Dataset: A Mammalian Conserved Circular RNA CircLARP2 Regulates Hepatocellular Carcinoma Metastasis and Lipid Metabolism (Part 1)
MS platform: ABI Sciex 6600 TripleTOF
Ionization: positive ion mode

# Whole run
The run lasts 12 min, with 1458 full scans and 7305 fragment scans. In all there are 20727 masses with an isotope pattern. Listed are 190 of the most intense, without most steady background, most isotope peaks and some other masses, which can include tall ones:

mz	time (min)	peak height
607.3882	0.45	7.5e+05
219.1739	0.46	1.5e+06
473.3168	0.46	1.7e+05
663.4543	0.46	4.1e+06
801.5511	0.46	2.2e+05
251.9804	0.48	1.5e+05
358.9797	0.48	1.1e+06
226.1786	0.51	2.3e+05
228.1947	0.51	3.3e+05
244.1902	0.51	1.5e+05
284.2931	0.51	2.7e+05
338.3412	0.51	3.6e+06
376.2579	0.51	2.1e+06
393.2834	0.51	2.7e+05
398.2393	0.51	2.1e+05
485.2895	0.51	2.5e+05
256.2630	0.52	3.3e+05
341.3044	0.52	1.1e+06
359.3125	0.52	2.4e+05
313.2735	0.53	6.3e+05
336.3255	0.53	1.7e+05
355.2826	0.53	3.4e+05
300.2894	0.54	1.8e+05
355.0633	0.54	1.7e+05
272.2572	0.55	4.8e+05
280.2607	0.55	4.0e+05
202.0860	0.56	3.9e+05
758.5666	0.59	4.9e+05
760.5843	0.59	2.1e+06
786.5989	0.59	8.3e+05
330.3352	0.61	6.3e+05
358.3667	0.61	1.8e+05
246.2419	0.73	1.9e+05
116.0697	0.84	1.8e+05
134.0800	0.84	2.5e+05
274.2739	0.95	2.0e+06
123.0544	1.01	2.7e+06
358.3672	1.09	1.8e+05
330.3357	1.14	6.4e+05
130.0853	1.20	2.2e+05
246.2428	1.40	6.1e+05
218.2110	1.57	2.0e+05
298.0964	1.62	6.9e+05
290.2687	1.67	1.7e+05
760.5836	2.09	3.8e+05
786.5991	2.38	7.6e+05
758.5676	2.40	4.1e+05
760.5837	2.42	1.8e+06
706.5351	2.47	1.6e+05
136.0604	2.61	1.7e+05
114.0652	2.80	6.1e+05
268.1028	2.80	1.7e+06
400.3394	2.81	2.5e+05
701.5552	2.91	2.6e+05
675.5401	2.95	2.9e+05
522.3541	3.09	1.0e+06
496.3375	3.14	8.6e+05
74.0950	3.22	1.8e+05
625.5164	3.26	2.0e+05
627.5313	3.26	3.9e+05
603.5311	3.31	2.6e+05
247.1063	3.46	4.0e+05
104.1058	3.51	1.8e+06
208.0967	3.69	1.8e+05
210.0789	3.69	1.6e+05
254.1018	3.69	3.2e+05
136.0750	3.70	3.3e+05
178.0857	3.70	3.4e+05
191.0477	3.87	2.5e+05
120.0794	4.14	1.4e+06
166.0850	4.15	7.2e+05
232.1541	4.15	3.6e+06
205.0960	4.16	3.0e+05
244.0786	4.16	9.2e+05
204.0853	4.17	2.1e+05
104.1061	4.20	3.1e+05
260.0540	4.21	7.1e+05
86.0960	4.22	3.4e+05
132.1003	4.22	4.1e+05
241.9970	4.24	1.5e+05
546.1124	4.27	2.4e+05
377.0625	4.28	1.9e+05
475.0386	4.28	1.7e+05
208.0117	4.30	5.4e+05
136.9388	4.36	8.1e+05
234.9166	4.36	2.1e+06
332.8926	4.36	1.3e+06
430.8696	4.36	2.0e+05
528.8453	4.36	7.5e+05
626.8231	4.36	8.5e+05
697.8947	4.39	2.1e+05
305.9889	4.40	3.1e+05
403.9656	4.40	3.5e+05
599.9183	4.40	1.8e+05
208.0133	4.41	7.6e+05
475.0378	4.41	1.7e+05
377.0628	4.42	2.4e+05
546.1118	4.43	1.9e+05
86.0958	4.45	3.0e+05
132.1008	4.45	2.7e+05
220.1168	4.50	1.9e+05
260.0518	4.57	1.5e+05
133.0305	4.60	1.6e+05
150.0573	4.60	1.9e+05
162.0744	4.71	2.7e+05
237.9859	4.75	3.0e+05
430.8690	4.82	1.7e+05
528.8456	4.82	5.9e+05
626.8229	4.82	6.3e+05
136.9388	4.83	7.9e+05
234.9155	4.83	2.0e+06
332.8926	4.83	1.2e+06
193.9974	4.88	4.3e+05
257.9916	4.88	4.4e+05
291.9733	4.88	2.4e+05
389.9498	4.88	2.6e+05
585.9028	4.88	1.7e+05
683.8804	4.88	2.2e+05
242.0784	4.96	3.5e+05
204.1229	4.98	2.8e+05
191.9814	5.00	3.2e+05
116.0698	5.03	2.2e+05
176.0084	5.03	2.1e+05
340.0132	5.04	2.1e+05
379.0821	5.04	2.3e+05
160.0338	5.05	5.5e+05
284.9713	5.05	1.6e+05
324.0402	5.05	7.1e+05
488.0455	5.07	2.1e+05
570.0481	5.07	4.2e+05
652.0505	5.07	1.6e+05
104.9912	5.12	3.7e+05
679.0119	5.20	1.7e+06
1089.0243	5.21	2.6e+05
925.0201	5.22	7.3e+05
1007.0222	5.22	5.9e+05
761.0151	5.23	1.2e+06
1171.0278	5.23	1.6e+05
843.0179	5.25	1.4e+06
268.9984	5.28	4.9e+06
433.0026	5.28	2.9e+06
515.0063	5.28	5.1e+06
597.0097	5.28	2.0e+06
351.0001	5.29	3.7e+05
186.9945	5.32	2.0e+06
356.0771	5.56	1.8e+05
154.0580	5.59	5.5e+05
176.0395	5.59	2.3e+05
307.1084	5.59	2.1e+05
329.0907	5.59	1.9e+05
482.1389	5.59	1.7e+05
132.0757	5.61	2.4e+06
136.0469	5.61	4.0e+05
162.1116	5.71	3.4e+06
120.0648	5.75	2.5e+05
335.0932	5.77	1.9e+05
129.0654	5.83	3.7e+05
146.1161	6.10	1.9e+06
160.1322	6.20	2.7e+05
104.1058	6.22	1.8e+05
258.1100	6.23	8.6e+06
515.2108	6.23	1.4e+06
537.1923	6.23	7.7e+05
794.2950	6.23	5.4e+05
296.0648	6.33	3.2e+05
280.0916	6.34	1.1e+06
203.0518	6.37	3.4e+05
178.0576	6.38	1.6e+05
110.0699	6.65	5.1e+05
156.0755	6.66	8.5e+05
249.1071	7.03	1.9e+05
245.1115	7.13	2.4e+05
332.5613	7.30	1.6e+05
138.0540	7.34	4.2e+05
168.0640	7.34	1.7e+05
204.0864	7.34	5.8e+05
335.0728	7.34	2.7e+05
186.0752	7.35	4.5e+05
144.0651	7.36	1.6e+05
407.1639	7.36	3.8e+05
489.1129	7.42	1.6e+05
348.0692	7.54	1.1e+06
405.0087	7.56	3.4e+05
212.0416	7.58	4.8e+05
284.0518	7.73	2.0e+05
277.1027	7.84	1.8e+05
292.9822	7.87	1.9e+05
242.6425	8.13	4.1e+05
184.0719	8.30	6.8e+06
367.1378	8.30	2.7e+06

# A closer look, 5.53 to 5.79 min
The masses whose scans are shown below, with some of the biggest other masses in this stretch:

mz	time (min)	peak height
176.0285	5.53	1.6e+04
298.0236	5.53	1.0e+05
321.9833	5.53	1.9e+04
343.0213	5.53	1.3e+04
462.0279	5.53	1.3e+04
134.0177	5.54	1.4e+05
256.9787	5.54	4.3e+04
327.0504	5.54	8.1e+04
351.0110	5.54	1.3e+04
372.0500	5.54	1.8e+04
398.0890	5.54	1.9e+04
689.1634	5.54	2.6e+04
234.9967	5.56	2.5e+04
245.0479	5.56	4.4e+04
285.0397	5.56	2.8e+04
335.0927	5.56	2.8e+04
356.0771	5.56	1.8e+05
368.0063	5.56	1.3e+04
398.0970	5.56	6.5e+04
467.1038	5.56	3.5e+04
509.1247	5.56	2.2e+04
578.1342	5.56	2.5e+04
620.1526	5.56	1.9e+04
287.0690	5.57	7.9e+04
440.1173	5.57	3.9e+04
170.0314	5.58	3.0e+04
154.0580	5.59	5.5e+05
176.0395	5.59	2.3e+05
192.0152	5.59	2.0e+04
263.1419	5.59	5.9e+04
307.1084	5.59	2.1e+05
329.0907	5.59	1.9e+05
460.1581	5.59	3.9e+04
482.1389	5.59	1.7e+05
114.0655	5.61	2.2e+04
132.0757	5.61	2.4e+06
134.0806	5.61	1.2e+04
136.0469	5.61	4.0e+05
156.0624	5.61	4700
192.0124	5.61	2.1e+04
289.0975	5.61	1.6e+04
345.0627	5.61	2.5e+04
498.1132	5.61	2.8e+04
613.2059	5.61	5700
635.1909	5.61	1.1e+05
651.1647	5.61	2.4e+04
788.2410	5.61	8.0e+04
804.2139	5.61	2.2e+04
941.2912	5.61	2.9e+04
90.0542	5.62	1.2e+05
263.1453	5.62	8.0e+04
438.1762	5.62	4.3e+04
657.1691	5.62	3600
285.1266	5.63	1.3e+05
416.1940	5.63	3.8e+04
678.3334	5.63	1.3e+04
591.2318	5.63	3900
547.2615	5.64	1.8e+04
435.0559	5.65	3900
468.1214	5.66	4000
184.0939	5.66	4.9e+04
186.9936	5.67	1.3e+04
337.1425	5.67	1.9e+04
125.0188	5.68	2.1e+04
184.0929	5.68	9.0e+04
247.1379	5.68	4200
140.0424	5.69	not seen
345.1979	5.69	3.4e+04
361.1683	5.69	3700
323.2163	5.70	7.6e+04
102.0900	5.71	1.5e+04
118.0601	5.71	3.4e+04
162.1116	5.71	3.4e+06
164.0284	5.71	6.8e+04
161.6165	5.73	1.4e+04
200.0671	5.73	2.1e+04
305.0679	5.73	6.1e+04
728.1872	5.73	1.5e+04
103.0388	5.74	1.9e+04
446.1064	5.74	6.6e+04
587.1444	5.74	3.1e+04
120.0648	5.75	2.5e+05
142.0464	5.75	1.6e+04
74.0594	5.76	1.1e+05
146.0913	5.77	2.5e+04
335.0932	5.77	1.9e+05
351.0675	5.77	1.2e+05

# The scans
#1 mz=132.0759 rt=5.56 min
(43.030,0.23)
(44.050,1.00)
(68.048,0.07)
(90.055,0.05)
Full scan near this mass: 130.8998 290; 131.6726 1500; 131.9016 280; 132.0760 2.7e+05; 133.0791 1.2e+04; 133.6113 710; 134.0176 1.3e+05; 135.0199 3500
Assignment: The ion is C4H10N3O2+. Estimated probability 0.99.
Peak formulas, by exact mass:
m/z 44.050 C2H6N+
m/z 90.055 C3H8NO2+

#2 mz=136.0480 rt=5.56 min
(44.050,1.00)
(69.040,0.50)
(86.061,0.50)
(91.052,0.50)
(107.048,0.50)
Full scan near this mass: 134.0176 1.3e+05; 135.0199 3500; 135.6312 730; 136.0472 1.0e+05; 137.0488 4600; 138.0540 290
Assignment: Ion formula probably C4H7N3NaO+. Another ion of the same compound would help confirm this.

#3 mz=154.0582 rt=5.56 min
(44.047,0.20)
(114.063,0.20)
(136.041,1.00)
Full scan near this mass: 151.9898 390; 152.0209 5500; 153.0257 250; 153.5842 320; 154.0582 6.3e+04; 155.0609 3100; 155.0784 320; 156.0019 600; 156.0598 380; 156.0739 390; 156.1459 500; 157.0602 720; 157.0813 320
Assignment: Appears at about the same time as scan 1, and the two masses fit one molecule, C4H9N3O2, as [M+H]+ there and [M+Na]+ here. So this ion is probably C4H9N3NaO2+.

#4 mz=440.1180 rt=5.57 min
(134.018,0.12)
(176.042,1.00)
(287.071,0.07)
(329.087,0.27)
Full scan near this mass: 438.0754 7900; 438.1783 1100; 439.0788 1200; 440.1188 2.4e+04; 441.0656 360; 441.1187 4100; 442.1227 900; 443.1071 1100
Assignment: Formula: undetermined. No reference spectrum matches.

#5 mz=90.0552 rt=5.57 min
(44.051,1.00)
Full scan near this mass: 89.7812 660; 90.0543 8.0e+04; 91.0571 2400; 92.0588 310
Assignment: The ion is C3H8NO2+. Possibly formed in the source.

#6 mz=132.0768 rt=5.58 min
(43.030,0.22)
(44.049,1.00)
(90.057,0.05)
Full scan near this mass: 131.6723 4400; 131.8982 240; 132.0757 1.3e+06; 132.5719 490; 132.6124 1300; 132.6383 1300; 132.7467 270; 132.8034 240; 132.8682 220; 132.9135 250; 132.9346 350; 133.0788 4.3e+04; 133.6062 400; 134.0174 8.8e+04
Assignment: [M+H]+ of C4H9N3O2; best candidate, uncertain: Creatine, CN(CC(=O)O)C(=N)N. Estimated probability 0.55.
Peak formulas, by exact mass:
m/z 44.049 C2H6N+
Candidates for C4H9N3O2 [M+H]+, with the chance of each:
Creatine, CN(CC(=O)O)C(=N)N: 0.55
other: 0.45

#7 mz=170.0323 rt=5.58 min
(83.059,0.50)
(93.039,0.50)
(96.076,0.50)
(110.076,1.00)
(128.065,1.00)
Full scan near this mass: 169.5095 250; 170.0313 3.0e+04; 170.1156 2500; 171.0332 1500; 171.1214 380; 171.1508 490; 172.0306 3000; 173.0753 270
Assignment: Comes out with scan 6, and together they fit one molecule, C4H9N3O2, as [M+H]+ there and [M+K]+ here. The ion is then C4H9KN3O2+.

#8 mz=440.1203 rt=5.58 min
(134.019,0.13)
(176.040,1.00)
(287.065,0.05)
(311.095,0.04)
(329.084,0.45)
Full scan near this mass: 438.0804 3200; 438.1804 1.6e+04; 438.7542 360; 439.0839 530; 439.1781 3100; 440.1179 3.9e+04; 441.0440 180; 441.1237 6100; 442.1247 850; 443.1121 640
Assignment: Ranked ion formulas (unconfirmed): C14H29NNaO9P2+ 0.14. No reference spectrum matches.

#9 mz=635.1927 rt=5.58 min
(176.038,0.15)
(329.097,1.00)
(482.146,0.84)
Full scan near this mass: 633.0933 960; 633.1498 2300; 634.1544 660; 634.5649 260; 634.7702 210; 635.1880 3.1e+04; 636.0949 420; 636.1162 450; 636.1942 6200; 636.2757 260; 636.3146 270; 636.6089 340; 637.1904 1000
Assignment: Ranked ion formulas (unconfirmed): C23H40O18P+ 0.31. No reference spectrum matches.

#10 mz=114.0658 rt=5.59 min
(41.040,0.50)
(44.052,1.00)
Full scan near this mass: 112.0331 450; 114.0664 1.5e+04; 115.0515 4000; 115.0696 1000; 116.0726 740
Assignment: The ion is C4H8N3O+. Another ion of the same compound would help confirm this. Much of the strong signal is not assigned to this ion.

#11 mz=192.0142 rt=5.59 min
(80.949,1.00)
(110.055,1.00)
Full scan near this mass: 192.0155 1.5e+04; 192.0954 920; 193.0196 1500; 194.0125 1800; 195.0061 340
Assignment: The ion is C4H8KN3NaO2+. Another ion of the same compound would help confirm this.

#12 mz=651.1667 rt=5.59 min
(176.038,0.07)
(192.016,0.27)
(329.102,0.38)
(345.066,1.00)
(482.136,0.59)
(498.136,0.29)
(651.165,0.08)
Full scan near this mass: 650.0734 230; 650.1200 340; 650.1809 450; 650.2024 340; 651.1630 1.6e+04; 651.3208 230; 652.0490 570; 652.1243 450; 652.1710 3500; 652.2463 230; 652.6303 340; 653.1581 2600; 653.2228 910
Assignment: Ranked ion formulas (unconfirmed): C28H31N2O16+ 0.14. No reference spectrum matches.

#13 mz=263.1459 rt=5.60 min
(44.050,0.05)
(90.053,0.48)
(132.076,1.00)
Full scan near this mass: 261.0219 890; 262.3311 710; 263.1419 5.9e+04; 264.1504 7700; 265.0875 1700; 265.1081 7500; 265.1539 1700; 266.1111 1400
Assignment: The ion is C8H19N6O4+. Estimated probability 0.99.
Peak formulas, by exact mass:
m/z 44.050 C2H6N+
m/z 132.076 C4H10N3O2+

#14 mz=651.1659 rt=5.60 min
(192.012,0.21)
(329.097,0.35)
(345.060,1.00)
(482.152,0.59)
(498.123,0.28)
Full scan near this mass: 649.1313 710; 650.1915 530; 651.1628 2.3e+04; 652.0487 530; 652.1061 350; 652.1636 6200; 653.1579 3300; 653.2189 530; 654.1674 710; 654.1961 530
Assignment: Ranked ion formulas (unconfirmed): C28H31N2O16+ 0.22. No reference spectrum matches.

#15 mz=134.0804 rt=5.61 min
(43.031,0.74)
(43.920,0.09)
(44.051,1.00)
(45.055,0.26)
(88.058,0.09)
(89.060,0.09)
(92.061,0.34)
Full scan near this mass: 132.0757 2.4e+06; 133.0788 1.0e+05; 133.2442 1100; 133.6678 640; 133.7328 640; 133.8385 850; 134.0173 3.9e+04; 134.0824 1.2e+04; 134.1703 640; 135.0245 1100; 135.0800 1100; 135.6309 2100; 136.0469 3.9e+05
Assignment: The ion is C5H12NO3+. Much of the strong signal is not assigned to this ion. The spectrum may be mixed.

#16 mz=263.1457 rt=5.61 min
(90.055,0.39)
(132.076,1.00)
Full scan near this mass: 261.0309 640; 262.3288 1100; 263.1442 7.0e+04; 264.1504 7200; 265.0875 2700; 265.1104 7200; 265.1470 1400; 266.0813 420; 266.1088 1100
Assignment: Elutes with scan 6, and together they fit one molecule, C4H9N3O2, as [M+H]+ there and [2M+H]+ here. So this ion is probably C8H19N6O4+.
Peak formulas, by exact mass:
m/z 90.055 C3H8NO2+
m/z 132.076 C4H10N3O2+

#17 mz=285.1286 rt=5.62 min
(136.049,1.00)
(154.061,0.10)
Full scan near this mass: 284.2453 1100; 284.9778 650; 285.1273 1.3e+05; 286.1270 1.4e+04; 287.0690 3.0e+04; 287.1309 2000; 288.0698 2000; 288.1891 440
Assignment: Ion formula probably C8H18N6NaO4+. Estimated probability 0.65.
Peak formulas, by exact mass:
m/z 154.061 C6H8N3O2+
Candidates for C4H9N3O2 [2M+Na]+, with the chance of each:
3-Guanidinopropionic acid, NC(N)=NCCC(=O)O: 0.23
other: 0.77

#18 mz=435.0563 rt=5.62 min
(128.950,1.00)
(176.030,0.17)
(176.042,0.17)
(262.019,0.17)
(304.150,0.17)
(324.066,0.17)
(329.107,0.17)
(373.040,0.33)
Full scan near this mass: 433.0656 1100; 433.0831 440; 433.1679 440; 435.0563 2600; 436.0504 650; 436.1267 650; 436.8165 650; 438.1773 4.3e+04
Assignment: Ranked ion formulas (unconfirmed): C12H20KN4O9S+ 0.13. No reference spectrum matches.

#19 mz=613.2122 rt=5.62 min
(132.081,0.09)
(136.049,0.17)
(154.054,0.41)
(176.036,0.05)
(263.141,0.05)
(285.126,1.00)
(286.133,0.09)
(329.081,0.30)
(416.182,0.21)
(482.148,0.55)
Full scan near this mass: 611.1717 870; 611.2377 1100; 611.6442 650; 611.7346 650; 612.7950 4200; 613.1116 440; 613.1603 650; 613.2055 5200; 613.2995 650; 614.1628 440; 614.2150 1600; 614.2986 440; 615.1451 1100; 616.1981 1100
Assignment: Formula C32H31F3N2O7 ([M+H]+), rings plus double bonds: 17. No structure assigned.

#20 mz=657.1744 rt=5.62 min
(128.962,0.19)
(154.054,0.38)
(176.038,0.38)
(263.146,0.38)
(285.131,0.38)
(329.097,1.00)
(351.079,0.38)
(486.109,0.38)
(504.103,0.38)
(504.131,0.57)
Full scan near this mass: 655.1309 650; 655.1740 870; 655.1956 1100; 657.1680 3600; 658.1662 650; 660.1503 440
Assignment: Elutes with scan 19, and together they fit one molecule, C32H31F3N2O7, as [M+H]+ there and [M+2Na-H]+ here. Going by this scan only: Formula: undetermined. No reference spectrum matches.

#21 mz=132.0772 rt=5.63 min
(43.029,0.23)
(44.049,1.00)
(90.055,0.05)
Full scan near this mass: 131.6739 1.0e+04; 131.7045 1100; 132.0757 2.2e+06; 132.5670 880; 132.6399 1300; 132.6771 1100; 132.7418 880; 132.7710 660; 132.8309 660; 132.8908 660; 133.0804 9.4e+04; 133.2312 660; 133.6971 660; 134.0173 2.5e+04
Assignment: [M+H]+ of C4H9N3O2; best candidate, uncertain: Creatine, CN(CC(=O)O)C(=N)N. Estimated probability 0.54. Likely class: Carboxylic acids and derivatives.
Peak formulas, by exact mass:
m/z 44.049 C2H6N+
m/z 90.055 C3H8NO2+
Candidates for C4H9N3O2 [M+H]+, with the chance of each:
Creatine, CN(CC(=O)O)C(=N)N: 0.54
other: 0.46

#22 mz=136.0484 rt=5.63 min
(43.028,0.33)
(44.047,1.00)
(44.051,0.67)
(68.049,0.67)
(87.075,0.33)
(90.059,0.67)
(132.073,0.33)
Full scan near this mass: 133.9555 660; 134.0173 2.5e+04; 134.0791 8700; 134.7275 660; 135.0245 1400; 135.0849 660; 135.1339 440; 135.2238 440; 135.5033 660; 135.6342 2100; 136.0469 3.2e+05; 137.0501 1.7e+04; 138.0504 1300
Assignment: Ion formula probably C4H7N3NaO+. Another ion of the same compound would help confirm this. Much of the strong signal is not assigned to this ion.

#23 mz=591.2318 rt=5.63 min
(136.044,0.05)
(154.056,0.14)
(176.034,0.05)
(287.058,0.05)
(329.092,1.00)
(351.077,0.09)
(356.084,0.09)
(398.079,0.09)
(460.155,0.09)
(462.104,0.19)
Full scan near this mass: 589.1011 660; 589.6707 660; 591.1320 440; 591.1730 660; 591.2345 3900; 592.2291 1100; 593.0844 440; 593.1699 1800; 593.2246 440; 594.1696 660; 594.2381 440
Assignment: Best formula C26H29F3N8O5 as [M+H]+; not identified further.

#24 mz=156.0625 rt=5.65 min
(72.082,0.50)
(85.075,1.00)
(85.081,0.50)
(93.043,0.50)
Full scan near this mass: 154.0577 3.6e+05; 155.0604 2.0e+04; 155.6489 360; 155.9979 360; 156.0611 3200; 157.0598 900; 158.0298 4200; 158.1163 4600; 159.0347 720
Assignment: The ion is C5H11NNaO3+. Another ion of the same compound would help confirm this. Much of the strong signal is not assigned to this ion.

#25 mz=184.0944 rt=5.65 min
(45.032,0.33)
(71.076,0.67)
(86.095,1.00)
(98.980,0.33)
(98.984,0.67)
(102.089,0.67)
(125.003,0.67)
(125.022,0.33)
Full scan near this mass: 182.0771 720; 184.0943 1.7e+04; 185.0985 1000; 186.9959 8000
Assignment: The ion is C7H15NNaO3+. Another ion of the same compound would help confirm this. Much of the strong signal is not assigned to this ion.

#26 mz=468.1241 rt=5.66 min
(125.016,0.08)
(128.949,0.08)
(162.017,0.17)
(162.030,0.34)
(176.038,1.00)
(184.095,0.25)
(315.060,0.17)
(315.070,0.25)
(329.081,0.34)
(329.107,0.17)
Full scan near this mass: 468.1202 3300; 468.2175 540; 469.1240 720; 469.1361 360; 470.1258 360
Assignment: Formula: undetermined. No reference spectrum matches.

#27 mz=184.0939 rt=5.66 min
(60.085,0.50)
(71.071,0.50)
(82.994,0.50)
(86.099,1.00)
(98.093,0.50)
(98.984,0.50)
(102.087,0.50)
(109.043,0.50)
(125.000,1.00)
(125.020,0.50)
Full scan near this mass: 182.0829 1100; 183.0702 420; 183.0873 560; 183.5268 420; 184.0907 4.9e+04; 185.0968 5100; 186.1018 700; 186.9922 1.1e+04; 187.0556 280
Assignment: The ion is C7H15NNaO3+. Another ion of the same compound would help confirm this. Much of the strong signal is not assigned to this ion.

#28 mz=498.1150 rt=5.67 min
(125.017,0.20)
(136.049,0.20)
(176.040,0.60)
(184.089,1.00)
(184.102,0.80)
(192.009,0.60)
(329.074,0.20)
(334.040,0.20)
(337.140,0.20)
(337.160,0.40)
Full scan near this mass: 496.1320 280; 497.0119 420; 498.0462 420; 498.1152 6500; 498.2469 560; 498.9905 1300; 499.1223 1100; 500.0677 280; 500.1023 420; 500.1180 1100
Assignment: Ranked ion formulas (unconfirmed): C20H24N3O10S+ 0.09. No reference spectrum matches.

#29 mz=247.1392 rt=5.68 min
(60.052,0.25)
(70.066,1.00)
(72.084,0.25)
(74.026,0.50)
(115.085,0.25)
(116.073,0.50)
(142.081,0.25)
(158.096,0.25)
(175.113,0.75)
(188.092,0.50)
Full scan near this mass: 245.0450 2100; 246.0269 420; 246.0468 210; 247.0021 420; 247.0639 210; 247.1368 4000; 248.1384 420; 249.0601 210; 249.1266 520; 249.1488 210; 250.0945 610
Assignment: Ion formula probably C9H19N4O4+. A better scan would help confirm this. Much of the strong signal is not assigned to this ion.

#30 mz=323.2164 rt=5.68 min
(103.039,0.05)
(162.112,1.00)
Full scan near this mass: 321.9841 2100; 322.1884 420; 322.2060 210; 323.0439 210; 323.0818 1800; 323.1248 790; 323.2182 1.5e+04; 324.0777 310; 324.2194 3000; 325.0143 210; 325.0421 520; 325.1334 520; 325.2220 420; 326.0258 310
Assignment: Appears at about the same time as scan 25, and the two masses fit one molecule, C7H15NO3, as [M+Na]+ there and [2M+H]+ here. So this ion is probably C14H31N2O6+.
Peak formulas, by exact mass:
m/z 103.039 C4H7O3+
m/z 162.112 C7H16NO3+

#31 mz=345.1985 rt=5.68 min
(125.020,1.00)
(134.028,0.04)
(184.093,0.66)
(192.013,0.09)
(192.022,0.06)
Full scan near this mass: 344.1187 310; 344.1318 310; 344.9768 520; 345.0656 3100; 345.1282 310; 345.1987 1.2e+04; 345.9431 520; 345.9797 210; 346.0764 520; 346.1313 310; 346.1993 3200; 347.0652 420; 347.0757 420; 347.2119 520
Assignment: Comes out with scan 25, and the two masses fit one molecule, C7H15NO3, as [M+Na]+ there and [2M+Na]+ here. That would make the ion C14H30N2NaO6+.
Peak formulas, by exact mass:
m/z 184.093 C7H15NNaO3+

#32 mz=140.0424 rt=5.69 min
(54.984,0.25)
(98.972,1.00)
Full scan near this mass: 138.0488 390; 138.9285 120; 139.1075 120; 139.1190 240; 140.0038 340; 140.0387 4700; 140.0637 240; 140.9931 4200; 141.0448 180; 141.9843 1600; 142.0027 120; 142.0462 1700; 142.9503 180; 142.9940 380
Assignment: The ion is C3H7N3NaO2+. Another ion of the same compound would help confirm this. Much of the strong signal is not assigned to this ion.

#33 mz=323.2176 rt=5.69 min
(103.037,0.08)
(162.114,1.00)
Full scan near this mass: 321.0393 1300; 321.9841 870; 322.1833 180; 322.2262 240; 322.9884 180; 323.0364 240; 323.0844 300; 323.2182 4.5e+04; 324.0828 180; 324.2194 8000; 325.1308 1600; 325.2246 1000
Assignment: Comes out with scan 25, and together they fit one molecule, C7H15NO3, as [M+Na]+ there and [2M+H]+ here. So this ion is probably C14H31N2O6+.
Peak formulas, by exact mass:
m/z 103.037 C4H7O3+

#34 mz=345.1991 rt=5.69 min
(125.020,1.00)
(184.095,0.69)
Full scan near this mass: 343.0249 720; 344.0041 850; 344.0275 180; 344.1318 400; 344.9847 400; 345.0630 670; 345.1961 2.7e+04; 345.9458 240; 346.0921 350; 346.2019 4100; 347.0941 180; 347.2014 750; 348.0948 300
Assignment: Appears at about the same time as scan 25, and together they fit one molecule, C7H15NO3, as [M+Na]+ there and [2M+Na]+ here. That would make the ion C14H30N2NaO6+.

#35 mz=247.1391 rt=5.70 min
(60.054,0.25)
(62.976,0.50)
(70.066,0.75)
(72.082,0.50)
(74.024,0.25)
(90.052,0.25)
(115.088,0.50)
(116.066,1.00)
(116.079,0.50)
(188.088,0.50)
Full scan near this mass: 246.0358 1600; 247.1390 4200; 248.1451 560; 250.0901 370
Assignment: Ion formula probably C9H19N4O4+. A better scan would help confirm this.

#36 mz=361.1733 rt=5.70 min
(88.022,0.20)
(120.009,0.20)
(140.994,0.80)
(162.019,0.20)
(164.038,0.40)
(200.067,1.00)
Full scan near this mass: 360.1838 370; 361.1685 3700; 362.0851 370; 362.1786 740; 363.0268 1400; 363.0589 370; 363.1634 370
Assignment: Comes out with scan 25, and together they fit one molecule, C7H15NO3, as [M+Na]+ there and [2M+K]+ here. The ion is then C14H30KN2O6+.
Peak formulas, by exact mass:
m/z 200.067 C7H15KNO3+

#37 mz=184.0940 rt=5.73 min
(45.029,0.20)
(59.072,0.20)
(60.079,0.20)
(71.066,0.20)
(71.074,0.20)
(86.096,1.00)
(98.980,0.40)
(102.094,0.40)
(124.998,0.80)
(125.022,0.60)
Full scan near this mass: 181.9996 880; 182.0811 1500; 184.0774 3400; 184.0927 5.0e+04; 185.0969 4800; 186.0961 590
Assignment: The ion is C7H15NNaO3+. Another ion of the same compound would help confirm this.

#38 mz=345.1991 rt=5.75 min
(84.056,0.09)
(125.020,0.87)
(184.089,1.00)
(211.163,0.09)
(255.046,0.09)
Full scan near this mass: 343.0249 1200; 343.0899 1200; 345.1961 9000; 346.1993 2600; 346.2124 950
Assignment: Comes out with scan 25, and together they fit one molecule, C7H15NO3, as [M+Na]+ there and [2M+Na]+ here. The ion is then C14H30N2NaO6+.

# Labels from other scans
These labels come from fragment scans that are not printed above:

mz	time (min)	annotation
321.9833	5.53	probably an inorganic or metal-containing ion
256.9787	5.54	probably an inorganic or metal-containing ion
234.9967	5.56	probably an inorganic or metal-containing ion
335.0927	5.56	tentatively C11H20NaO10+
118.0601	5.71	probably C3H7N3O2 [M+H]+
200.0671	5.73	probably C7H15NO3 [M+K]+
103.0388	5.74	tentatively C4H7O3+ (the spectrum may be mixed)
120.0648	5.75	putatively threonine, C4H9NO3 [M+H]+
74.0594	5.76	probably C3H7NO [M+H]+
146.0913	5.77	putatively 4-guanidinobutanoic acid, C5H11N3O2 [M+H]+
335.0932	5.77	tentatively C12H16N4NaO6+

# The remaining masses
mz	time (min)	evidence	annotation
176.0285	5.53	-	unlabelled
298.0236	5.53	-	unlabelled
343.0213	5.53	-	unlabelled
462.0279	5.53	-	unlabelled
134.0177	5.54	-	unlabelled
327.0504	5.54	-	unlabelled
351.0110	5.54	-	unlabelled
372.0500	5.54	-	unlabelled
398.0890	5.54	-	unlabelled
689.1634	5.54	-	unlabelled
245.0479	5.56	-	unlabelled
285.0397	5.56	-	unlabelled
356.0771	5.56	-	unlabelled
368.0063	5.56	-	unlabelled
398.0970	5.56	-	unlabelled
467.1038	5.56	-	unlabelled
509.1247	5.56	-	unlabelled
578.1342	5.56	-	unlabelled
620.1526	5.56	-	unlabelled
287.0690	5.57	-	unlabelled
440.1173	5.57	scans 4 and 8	unlabelled
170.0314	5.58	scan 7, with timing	probably [M+K]+ of the molecule that gives 132.0757 (tentatively Creatine)
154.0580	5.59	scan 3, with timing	probably [M+Na]+ of the molecule that gives 132.0757 (tentatively Creatine)
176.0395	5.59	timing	probably [M+2Na-H]+ of the molecule that gives 132.0757 (tentatively Creatine)
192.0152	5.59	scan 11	probably C4H8KN3NaO2+
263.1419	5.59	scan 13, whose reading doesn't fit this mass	unlabelled
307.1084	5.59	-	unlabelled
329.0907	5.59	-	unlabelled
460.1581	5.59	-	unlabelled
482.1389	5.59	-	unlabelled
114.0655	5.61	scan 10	probably C4H8N3O+ (the spectrum may be mixed)
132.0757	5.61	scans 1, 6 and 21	tentatively Creatine, C4H9N3O2 [M+H]+
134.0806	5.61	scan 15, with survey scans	probably an isotope peak of 132.0757, and not the ion that its scan alone suggests
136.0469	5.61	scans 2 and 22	tentatively C4H7N3NaO+
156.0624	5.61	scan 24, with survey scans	probably an isotope peak of 154.0580, and not the ion that its scan alone suggests
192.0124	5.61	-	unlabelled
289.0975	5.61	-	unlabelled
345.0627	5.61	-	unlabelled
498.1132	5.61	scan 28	unlabelled
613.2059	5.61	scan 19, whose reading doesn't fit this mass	unlabelled
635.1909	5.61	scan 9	unlabelled
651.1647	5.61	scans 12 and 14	unlabelled
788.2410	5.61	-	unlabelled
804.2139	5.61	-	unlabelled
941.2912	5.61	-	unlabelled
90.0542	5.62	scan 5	probably C3H8NO2+
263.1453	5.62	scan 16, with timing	probably [2M+H]+ of the molecule that gives 132.0757 (tentatively Creatine)
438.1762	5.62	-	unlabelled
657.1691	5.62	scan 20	unlabelled
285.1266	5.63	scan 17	tentatively C8H18N6NaO4+, which with 547.2615 fits [M+Na]+ of C8H18N6O4
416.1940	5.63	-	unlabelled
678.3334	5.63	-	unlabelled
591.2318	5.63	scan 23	probably C26H29F3N8O5 [M+H]+
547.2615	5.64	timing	probably [2M+Na]+ of the molecule that gives 285.1266 (tentatively C8H18N6O4)
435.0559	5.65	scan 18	unlabelled
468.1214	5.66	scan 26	unlabelled
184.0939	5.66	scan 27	probably C7H15NNaO3+ (the spectrum may be mixed)
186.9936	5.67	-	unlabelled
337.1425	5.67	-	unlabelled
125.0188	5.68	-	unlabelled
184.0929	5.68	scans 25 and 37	probably C7H15NNaO3+ (the spectrum may be mixed)
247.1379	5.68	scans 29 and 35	tentatively C9H19N4O4+ (the spectrum may be mixed)
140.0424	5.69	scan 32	probably C3H7N3NaO2+ (the spectrum may be mixed) (not in the survey scan, so doubtful)
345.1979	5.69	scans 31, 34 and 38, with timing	probably [2M+Na]+ of the molecule that gives 200.0671 (C7H15NO3)
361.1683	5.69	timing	probably [2M+K]+ of the molecule that gives 200.0671 (C7H15NO3)
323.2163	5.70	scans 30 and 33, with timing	probably [2M+H]+ of the molecule that gives 200.0671 (C7H15NO3)
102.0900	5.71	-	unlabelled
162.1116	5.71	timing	probably [M+H]+ of the molecule that gives 200.0671 (C7H15NO3)
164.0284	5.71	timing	probably [M+2Na-H]+ of the molecule that gives 120.0648 (putatively threonine)
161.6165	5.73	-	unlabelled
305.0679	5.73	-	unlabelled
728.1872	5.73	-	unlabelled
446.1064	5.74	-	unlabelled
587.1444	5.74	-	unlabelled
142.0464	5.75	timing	probably [M+Na]+ of the molecule that gives 120.0648 (putatively threonine)
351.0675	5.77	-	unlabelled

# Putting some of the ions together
- At 5.61 min, 5 masses probably come from one molecule, tentatively Creatine (C4H9N3O2): 132.0757 [M+H]+, 154.0580 [M+Na]+, 170.0314 [M+K]+, 176.0395 [M+2Na-H]+ and 263.1453 [2M+H]+.
- At 5.63 min, 2 masses probably come from one molecule, C8H18N6O4: 285.1266 [M+Na]+ and 547.2615 [2M+Na]+.
- At 5.73 min, 5 masses probably come from one molecule, C7H15NO3: 200.0671 [M+K]+, 162.1116 [M+H]+, 323.2163 [2M+H]+, 345.1979 [2M+Na]+ and 361.1683 [2M+K]+.
- At 5.75 min, 3 masses probably come from one molecule, putatively threonine (C4H9NO3): 120.0648 [M+H]+, 142.0464 [M+Na]+ and 164.0284 [M+2Na-H]+.